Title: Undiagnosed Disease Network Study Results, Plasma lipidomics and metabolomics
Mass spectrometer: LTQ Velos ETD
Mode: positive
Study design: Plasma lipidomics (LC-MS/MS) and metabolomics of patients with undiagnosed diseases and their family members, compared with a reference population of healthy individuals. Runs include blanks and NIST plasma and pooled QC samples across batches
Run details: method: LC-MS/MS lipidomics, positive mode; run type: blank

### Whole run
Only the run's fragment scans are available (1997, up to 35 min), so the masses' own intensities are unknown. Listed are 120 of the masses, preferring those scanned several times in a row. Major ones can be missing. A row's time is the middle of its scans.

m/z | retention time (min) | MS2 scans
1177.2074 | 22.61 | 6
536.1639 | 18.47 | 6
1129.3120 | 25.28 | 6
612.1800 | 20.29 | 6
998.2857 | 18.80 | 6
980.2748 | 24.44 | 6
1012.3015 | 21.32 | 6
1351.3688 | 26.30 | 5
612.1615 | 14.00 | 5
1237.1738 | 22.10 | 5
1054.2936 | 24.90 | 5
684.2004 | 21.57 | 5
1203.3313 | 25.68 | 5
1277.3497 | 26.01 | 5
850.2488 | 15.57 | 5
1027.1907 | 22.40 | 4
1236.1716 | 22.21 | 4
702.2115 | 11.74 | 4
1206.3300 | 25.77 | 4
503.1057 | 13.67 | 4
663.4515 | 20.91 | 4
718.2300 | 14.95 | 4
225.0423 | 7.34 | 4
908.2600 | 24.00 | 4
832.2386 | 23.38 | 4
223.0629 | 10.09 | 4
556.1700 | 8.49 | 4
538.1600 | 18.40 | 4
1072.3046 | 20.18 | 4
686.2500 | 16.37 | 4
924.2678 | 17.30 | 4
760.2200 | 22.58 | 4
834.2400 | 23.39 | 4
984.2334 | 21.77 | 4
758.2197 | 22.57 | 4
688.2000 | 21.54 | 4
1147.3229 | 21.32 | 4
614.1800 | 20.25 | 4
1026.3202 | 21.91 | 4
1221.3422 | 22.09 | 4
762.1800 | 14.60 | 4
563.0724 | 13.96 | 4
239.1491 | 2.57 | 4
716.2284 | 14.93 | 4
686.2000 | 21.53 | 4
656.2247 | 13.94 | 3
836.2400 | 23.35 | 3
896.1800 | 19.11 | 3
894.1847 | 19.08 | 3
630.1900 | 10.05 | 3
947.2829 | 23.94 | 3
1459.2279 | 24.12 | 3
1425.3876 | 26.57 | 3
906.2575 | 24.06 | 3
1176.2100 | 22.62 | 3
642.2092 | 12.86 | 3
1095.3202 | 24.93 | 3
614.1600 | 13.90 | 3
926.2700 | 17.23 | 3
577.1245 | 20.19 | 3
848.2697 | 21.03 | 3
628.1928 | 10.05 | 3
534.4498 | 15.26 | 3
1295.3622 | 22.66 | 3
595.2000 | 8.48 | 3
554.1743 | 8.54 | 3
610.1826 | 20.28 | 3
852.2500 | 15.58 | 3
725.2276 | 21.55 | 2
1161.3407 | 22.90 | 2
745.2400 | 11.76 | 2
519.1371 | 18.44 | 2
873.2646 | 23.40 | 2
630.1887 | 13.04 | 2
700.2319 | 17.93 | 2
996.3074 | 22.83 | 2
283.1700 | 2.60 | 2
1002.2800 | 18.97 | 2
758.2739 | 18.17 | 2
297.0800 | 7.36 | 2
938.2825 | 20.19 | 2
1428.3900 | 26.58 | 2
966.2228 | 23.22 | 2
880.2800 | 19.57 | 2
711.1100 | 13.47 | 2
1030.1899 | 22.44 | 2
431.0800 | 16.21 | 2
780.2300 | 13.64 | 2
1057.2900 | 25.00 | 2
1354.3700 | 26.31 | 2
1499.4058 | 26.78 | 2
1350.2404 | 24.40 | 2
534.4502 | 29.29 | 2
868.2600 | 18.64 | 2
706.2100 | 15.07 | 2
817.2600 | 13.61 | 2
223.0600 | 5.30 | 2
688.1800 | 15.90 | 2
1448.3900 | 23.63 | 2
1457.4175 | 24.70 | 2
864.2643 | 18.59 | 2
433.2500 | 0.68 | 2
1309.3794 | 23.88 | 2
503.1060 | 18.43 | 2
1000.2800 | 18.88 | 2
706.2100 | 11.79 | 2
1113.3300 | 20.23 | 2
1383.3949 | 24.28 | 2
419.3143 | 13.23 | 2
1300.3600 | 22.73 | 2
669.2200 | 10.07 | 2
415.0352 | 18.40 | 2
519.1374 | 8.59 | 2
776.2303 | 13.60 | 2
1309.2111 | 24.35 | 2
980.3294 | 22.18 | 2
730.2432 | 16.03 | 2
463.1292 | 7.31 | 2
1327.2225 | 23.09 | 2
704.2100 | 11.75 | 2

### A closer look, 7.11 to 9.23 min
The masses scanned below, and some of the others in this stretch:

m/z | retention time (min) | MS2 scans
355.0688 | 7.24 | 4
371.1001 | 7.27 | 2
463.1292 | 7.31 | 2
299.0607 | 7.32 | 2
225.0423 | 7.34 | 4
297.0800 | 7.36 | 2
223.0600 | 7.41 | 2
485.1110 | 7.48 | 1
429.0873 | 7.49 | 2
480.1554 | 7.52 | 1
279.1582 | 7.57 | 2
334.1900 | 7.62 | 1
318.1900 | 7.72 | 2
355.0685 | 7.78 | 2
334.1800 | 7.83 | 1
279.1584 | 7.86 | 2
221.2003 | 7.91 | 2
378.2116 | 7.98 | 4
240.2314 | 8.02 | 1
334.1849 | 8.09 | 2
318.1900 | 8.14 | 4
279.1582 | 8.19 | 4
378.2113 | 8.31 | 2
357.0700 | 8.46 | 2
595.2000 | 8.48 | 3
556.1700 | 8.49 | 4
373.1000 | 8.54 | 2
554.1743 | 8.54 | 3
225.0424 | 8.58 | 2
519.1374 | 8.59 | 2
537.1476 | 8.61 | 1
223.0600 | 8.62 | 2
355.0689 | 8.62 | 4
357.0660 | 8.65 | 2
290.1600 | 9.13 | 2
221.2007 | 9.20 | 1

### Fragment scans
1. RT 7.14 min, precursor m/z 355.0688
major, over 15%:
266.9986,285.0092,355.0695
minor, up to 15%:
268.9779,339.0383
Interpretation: Reads as siloxane background ion.

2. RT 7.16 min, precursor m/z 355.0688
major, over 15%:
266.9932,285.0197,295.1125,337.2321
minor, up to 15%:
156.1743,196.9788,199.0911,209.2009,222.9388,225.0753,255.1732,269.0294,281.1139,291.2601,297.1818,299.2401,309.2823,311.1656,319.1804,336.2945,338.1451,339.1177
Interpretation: Reads as siloxane background ion. A better scan would help confirm this.

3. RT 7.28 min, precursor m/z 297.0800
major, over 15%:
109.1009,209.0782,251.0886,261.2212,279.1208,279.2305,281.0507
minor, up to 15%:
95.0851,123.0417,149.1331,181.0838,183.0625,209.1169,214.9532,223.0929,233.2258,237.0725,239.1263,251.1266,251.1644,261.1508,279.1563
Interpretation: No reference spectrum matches. No confident formula. Low-mass fragments fit 109.1009 C8H13+, 95.0851 C7H11+.

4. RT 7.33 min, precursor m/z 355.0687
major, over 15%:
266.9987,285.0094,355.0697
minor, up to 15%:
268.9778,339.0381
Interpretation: Reads as siloxane background ion.

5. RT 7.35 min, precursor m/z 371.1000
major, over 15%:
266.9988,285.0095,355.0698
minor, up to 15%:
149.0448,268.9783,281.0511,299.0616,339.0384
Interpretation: Reads as siloxane background ion. A better scan would help confirm this.

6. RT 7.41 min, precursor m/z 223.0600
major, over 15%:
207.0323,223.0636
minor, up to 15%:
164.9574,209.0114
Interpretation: Reads as siloxane background ion.

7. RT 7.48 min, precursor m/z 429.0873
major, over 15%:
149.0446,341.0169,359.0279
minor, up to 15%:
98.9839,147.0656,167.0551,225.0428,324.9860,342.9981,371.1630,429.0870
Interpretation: Reads as siloxane background ion.

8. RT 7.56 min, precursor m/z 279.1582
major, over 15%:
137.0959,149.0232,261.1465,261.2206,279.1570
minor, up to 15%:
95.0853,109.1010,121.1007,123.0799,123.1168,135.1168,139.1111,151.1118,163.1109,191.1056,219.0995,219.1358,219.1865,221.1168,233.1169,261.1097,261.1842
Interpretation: Ion C16H23O4+, likely [M+H]+ of C16H22O4; structure open. Likely class: Benzene and substituted derivatives.
Peak assignments: 95.0853 C7H11+ (C9H12O4 lost); 109.1010 C8H13+ (C8H10O4 lost); 121.1007 C9H13+ (C7H10O4 lost); 123.0799 C8H11O+ (C8H12O3 lost); 123.1168 C9H15+ (C7H8O4 lost); 135.1168 C10H15+ (C6H8O4 lost); 137.0959 C9H13O+ (C7H10O3 lost); 139.1111 C9H15O+ (C7H8O3 lost); 149.0232 C8H5O3+ (C8H18O lost); 151.1118 C10H15O+ (C6H8O3 lost); 163.1109 C11H15O+ (C5H8O3 lost); 191.1056 C12H15O2+ (C4H8O2 lost); 221.1168 C13H17O3+ (C3H6O lost); 233.1169 C14H17O3+ (C2H6O lost); 261.1465 C16H21O3+ (H2O lost); 279.1570 precursor

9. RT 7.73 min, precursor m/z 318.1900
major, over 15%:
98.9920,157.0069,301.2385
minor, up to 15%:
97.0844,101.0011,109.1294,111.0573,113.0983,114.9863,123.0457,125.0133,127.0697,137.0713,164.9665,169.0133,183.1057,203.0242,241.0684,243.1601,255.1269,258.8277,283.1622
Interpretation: The ion is C15H28NO6+. A better scan would help confirm this. Some main peaks are unassigned, so the spectrum may be mixed.

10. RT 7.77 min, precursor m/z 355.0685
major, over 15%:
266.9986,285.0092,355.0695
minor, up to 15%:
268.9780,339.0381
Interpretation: Reads as siloxane background ion.

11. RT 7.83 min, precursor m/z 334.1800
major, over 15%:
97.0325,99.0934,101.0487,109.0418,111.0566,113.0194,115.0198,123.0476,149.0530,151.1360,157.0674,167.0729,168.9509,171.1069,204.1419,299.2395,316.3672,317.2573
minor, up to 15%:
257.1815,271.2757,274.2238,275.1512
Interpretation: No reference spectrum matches. No confident formula.

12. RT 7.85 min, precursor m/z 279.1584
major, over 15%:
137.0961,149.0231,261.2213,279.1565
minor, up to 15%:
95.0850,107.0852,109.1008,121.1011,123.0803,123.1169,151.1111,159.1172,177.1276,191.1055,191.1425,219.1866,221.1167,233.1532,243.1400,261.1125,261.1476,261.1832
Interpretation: Ion C16H23O4+, likely [M+H]+ of C16H22O4; structure open.
Peak assignments: 95.0850 C7H11+ (C9H12O4 lost); 107.0852 C8H11+ (C8H12O4 lost); 109.1008 C8H13+ (C8H10O4 lost); 121.1011 C9H13+ (C7H10O4 lost); 123.0803 C8H11O+ (C8H12O3 lost); 123.1169 C9H15+ (C7H8O4 lost); 137.0961 C9H13O+ (C7H10O3 lost); 149.0231 C8H5O3+ (C8H18O lost); 151.1111 C10H15O+ (C6H8O3 lost); 159.1172 C12H15+ (C4H8O4 lost); 177.1276 C12H17O+ (C4H6O3 lost); 191.1055 C12H15O2+ (C4H8O2 lost); 191.1425 C13H19O+ (C3H4O3 lost); 221.1167 C13H17O3+ (C3H6O lost); 233.1532 C15H21O2+ (CH2O2 lost); 261.1476 C16H21O3+ (H2O lost); 279.1565 precursor
Structure candidates for C16H22O4 [M+H]+, most likely first: Dibutyl phthalate, CCCCOC(=O)c1ccccc1C(=O)OCCCC 16%; Octyl hydrogen phthalate, CCCCCCCCOC(=O)c1ccccc1C(=O)O 7%; bis(prop-1-ynyl) decanedioate, CC#COC(=O)CCCCCCCCC(=O)OC#CC 4%; something else 73%

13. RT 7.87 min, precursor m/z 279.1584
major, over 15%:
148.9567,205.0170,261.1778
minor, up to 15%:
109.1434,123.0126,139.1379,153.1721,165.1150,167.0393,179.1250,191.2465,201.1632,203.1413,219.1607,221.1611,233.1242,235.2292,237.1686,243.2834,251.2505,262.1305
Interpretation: The ion is C16H23O4+. A better scan would help confirm this. Some main peaks are unassigned, so the spectrum may be mixed.

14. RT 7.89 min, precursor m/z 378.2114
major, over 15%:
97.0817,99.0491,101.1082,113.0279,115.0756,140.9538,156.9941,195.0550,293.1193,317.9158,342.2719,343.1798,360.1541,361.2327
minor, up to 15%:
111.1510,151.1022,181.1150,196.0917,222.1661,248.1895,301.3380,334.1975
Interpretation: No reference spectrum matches. No confident formula. Low-mass fragments fit 101.1082 C5H13N2+.

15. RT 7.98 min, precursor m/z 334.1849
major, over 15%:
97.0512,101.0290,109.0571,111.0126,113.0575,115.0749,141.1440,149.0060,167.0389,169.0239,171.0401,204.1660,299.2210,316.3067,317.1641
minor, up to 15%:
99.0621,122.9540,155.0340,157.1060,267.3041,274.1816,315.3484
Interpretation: The ion is C15H28NO7+. A better scan would help confirm this. Some main peaks are unassigned, so the spectrum may be mixed.

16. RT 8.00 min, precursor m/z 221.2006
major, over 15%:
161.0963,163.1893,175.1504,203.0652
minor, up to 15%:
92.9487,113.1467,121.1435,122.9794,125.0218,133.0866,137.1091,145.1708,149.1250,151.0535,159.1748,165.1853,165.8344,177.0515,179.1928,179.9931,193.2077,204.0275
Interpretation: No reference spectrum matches. No confident formula. Low-mass fragments fit 159.1748 C10H23O+.

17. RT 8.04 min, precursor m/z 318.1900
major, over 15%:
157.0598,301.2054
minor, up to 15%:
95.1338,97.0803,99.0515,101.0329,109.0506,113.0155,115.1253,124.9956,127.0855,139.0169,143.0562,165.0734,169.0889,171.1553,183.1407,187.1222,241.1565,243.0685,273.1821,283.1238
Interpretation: The ion is C15H28NO6+. A better scan would help confirm this. Some main peaks are unassigned, so the spectrum may be mixed.

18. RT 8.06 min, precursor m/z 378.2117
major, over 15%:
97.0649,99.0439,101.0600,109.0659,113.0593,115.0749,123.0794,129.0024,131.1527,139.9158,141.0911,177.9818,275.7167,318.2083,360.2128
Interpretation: Ion formula probably C17H32NO8+. A better scan would help confirm this.
Peak assignments: 97.0649 C6H9O+; 99.0439 C5H7O2+; 101.0600 C5H9O2+; 109.0659 C7H9O+; 113.0593 C6H9O2+; 115.0749 C6H11O2+; 123.0794 C8H11O+; 141.0911 C8H13O2+

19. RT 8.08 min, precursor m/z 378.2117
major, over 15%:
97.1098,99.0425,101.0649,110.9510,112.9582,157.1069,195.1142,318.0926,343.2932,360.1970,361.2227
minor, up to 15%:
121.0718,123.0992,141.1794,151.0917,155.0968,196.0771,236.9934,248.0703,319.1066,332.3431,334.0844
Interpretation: Ion formula probably C17H32NO8+. A better scan would help confirm this. Some main peaks are unassigned, so the spectrum may be mixed.

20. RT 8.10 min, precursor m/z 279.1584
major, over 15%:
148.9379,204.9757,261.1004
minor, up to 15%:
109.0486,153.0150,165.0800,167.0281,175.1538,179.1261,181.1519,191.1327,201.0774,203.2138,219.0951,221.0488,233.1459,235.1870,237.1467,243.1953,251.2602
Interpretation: The ion is C16H23O4+. A better scan would help confirm this. Some main peaks are unassigned, so the spectrum may be mixed.

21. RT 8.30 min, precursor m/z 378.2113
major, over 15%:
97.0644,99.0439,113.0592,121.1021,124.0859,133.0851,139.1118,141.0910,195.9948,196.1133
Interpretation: Ion formula probably C17H32NO8+. A better scan would help confirm this.
Peak assignments: 97.0644 C6H9O+; 99.0439 C5H7O2+; 113.0592 C6H9O2+; 121.1021 C9H13+; 133.0851 C6H13O3+; 139.1118 C9H15O+; 141.0910 C8H13O2+; 196.1133 C14H14N+

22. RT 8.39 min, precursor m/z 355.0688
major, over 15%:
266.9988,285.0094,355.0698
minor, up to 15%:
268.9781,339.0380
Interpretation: Reads as siloxane background ion.

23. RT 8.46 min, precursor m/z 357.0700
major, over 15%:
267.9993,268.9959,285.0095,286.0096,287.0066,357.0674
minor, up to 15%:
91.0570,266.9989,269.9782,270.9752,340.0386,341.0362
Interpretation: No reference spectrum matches. Formula candidates: C15H12F3N2O5+, score 0.10.

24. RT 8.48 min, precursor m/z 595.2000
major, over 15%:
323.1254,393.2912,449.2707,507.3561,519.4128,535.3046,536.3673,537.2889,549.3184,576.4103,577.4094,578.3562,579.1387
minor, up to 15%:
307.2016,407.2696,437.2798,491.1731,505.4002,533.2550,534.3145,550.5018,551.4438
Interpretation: Ion formula probably C28H35O14+. Some main peaks are unassigned, so the spectrum may be mixed.

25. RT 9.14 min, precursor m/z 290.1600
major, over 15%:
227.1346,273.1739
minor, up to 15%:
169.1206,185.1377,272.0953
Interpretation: The ion is C13H24NO6+. A better scan would help confirm this. Some main peaks are unassigned, so the spectrum may be mixed.

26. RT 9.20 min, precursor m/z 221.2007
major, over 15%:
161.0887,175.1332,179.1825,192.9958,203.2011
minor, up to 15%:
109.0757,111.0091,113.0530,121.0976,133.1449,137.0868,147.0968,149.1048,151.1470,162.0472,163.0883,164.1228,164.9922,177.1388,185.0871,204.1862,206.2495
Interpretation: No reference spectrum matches. No confident formula. Low-mass fragments fit 109.0757 C6H9N2+.

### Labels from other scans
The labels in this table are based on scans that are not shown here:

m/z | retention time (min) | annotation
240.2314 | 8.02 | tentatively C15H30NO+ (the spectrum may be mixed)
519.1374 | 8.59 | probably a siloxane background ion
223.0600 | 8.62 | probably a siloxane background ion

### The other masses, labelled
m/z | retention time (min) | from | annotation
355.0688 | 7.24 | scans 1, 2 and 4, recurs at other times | probably a siloxane background ion (perhaps background, or a peak's tail)
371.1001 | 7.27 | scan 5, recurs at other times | probably a siloxane background ion (perhaps background, or a peak's tail)
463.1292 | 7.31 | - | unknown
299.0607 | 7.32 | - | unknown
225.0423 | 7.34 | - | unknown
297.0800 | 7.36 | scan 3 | unknown
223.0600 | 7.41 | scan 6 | probably a siloxane background ion
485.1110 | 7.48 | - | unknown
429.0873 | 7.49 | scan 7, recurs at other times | probably a siloxane background ion (perhaps background, or a peak's tail)
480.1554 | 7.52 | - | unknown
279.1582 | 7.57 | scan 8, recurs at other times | probably C16H22O4 [M+H]+ (perhaps background, or a peak's tail)
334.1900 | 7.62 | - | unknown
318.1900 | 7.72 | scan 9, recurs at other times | probably C15H28NO6+ (the spectrum may be mixed) (perhaps background, or a peak's tail)
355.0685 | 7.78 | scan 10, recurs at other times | probably a siloxane background ion (perhaps background, or a peak's tail)
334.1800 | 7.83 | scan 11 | unknown
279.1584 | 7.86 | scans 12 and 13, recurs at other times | probably C16H22O4 [M+H]+ (perhaps background, or a peak's tail)
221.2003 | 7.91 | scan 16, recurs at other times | unknown (perhaps background, or a peak's tail)
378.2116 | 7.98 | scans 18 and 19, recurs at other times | tentatively C17H32NO8+ (perhaps background, or a peak's tail)
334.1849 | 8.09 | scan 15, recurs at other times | probably C15H28NO7+ (the spectrum may be mixed) (perhaps background, or a peak's tail)
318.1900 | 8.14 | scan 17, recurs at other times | probably C15H28NO6+ (the spectrum may be mixed) (perhaps background, or a peak's tail)
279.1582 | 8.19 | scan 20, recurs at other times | probably C16H23O4+ (the spectrum may be mixed) (perhaps background, or a peak's tail)
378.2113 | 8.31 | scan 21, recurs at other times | tentatively C17H32NO8+ (perhaps background, or a peak's tail)
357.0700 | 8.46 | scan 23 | unknown
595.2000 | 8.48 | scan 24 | tentatively C28H35O14+ (the spectrum may be mixed)
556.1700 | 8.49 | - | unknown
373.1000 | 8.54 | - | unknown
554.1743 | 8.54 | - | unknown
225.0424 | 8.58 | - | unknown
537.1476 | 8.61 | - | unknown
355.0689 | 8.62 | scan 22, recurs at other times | probably a siloxane background ion (perhaps background, or a peak's tail)
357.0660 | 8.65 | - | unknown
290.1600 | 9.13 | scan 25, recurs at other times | probably C13H24NO6+ (the spectrum may be mixed) (perhaps background, or a peak's tail)
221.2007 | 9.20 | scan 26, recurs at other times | unknown (perhaps background, or a peak's tail)